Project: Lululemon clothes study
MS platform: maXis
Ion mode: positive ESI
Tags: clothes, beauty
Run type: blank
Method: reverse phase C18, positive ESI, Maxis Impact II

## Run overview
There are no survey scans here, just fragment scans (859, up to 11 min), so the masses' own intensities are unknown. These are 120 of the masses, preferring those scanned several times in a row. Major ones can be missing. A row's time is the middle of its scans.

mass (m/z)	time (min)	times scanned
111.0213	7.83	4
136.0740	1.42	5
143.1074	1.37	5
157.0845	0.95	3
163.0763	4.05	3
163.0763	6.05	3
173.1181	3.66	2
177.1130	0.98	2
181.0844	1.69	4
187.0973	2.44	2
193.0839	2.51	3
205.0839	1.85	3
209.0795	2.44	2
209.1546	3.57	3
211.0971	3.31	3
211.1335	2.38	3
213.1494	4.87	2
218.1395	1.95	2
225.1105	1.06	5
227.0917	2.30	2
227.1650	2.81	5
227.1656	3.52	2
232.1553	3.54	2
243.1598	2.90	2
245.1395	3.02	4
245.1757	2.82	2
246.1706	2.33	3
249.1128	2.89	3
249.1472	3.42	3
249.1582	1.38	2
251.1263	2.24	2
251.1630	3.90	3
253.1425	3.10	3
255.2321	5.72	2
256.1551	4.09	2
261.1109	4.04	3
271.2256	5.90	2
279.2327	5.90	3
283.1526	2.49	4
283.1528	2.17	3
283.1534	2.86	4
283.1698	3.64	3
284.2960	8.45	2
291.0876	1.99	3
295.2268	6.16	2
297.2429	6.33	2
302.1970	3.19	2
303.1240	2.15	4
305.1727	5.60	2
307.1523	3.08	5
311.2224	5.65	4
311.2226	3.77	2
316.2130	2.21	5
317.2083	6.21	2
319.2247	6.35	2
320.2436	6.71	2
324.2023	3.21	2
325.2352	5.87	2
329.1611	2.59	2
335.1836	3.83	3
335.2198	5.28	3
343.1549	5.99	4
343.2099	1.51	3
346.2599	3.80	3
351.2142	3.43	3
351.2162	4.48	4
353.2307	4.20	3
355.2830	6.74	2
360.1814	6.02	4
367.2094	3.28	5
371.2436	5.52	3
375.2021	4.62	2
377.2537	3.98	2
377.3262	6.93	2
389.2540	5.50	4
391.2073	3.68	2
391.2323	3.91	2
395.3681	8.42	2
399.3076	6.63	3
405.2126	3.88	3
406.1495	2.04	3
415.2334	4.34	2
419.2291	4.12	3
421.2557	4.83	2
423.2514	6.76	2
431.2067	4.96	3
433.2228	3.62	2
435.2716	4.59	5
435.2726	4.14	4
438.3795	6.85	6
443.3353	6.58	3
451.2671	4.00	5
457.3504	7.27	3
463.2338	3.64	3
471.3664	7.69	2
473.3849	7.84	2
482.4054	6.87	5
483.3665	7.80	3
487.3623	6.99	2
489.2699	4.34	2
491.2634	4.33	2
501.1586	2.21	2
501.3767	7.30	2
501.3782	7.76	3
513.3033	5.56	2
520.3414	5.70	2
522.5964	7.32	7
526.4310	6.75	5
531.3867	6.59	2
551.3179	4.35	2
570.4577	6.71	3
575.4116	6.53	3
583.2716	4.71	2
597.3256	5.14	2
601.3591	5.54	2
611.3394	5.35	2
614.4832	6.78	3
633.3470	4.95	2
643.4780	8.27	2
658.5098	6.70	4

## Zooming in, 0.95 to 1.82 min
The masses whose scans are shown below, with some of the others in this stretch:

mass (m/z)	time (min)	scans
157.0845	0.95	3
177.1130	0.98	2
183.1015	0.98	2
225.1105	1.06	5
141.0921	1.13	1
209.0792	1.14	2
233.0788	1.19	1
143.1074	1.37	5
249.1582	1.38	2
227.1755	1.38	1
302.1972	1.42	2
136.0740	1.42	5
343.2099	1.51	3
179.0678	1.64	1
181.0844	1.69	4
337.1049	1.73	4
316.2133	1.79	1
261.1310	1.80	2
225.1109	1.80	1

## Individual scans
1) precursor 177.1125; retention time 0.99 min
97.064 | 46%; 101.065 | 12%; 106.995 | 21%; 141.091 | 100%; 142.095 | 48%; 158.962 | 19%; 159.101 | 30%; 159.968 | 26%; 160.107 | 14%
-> Likely formula C8H16O4 ([M+H]+, ion C8H17O4+). A better scan would help confirm this. (p = 0.89).
Fragment ions:
  97.064 C6H9O+
  141.091 C8H13O2+ loss of 2 H2O
  159.101 C8H15O3+ loss of H2O

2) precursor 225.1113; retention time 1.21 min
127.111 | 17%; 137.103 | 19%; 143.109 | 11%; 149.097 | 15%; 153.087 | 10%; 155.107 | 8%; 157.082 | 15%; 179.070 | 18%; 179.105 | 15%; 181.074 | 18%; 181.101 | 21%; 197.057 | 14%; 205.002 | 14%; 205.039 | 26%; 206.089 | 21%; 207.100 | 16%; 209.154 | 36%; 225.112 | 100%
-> Ion formula probably C12H17O4+. This spectrum alone may not be enough to confirm it.

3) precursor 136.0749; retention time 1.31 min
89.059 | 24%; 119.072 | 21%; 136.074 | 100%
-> Ion formula probably C6H11NNaO+. This ion alone may not settle the call.

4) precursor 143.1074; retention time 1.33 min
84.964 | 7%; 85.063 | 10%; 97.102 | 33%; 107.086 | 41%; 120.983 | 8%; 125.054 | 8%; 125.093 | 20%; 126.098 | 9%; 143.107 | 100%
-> Likely formula C8H14O2 ([M+H]+, ion C8H15O2+). A better scan would help confirm this. (p = 0.89).
Fragment ions:
  85.063 C5H9O+ loss of C3H6O
  97.102 C7H13+ loss of CH2O2
  107.086 C8H11+ loss of 2 H2O
  143.107 C8H15O2+ (precursor)
Possible structures for C8H14O2 [M+H]+ (probability):
  CCCC1CCCC(=O)O1 31%
  4-butyl-2-methylidene-1,3-dioxolane, C=C1OCC(CCCC)O1 8%
  3-ethyl-4-methyloxan-2-one, CCC1C(=O)OCCC1C 5%
  none of these 56%

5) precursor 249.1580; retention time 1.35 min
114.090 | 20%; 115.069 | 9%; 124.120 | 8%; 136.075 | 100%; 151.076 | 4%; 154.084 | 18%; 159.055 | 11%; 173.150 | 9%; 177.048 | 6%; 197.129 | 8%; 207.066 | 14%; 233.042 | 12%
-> Ion formula C12H22N2NaO2+; adduct and structure open. A better scan would help confirm this. (p = 0.98).
Fragment ions:
  114.090 C6H12NO+ loss of C6H10NNaO
  197.129 C10H17N2O2+ loss of C2H5Na

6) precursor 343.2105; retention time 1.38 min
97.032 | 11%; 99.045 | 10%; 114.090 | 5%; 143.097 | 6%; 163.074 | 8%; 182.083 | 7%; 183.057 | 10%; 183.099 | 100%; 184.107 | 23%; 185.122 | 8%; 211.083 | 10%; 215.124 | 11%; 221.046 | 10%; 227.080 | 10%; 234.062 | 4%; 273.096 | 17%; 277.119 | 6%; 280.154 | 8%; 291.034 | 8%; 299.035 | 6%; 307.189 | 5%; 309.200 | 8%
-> Ion formula C16H32NaO6+; adduct and structure open. A better scan would help confirm this. (p = 0.91).
Fragment ions:
  99.045 C5H7O2+
  183.099 C8H16NaO3+ loss of C8H16O3
  215.124 C9H20NaO4+ loss of C7H12O2

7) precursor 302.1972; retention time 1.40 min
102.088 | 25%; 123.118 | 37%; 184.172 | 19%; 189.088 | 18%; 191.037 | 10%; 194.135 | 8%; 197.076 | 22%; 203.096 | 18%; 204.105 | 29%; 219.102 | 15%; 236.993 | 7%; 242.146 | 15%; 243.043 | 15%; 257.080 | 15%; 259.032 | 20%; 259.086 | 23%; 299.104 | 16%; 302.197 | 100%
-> Ion formula probably C15H28NO5+. A better scan would help confirm this.

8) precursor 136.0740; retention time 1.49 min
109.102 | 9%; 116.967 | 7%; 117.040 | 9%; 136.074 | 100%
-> Ion formula probably C6H11NNaO+. A better scan would help confirm this.

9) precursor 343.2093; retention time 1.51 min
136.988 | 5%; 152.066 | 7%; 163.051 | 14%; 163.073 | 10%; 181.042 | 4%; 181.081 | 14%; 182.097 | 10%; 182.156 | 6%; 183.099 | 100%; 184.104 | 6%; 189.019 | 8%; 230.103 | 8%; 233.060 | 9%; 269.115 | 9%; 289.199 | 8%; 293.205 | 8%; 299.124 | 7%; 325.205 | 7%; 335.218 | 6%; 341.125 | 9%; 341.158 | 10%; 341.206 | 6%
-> Ion formula C16H32NaO6+; adduct and structure open. A better scan would help confirm this. (p = 0.95).
Fragment ions:
  183.099 C8H16NaO3+ loss of C8H16O3
  289.199 C15H29O5+ loss of CH3NaO

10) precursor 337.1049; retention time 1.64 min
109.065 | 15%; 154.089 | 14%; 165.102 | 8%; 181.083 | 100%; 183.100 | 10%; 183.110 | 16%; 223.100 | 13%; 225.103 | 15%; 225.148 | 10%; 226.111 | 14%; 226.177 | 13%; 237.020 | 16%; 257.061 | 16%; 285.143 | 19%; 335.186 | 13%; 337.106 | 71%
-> Ion formula probably C18H18NaO5+. This ion alone may not settle the call.

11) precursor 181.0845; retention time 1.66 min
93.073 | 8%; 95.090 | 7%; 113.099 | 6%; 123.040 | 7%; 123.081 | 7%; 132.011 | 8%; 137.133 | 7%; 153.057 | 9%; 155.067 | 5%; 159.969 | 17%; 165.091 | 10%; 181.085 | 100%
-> Ion formula probably C8H14NaO3+. This ion alone may not settle the call.

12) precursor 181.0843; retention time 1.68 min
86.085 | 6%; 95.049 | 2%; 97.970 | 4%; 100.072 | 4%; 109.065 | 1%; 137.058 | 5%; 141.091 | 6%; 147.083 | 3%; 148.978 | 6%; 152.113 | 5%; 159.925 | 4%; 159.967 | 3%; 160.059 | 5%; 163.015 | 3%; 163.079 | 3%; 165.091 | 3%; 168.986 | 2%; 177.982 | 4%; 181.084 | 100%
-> Ion formula C8H14NaO3+; adduct and structure open. This ion alone may not settle the call.

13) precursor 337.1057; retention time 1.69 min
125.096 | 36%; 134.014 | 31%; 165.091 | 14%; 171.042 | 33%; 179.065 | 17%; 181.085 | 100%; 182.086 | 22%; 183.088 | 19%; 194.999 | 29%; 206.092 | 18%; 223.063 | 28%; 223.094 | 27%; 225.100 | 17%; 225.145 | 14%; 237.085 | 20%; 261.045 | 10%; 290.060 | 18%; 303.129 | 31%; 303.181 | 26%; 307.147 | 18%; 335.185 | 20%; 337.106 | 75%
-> Ion formula probably C18H18NaO5+. This ion alone may not settle the call.

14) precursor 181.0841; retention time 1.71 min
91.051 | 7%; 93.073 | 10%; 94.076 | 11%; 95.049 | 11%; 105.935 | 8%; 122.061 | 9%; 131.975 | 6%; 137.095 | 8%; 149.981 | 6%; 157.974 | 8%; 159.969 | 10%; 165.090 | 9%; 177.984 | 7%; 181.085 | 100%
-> Ion formula probably C8H14NaO3+. This ion alone may not settle the call.

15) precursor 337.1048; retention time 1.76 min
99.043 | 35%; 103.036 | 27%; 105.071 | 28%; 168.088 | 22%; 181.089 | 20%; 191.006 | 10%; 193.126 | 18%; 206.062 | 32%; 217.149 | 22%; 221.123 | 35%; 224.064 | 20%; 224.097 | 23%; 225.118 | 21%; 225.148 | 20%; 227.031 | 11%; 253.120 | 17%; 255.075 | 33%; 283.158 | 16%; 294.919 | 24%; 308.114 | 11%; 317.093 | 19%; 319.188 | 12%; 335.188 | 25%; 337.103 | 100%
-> Ion formula probably C18H18NaO5+. This ion alone may not settle the call. Some main peaks are unassigned, so the spectrum may be mixed.

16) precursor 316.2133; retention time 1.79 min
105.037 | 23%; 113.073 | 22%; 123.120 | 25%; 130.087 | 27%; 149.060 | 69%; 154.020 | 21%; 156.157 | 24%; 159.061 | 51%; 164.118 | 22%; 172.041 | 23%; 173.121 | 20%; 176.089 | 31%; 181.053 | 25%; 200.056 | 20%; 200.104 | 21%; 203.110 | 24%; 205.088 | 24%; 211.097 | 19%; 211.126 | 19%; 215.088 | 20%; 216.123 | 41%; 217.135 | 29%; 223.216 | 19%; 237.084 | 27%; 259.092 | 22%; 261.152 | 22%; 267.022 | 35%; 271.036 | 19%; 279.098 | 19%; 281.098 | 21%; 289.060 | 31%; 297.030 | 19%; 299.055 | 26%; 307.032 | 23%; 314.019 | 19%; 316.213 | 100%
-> Ion formula probably C16H30NO5+. A better scan would help confirm this. Some main peaks are unassigned, so the spectrum may be mixed.

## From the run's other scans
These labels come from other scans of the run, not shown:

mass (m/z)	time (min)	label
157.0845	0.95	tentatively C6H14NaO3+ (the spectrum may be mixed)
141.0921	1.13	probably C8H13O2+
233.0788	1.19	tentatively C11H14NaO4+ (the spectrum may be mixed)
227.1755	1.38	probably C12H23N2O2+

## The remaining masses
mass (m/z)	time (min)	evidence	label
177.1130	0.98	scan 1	probably C8H16O4 [M+H]+
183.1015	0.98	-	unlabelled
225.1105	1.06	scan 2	tentatively C12H17O4+
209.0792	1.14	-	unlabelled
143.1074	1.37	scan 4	probably C8H14O2 [M+H]+
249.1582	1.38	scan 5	probably C12H22N2NaO2+
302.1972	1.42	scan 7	tentatively C15H28NO5+
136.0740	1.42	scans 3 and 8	tentatively C6H11NNaO+
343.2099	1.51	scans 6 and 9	probably C16H32NaO6+
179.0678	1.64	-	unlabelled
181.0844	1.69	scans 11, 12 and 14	tentatively C8H14NaO3+
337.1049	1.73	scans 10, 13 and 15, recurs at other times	tentatively C18H18NaO5+ (perhaps background, or a peak's tail)
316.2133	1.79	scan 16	tentatively C16H30NO5+ (the spectrum may be mixed)
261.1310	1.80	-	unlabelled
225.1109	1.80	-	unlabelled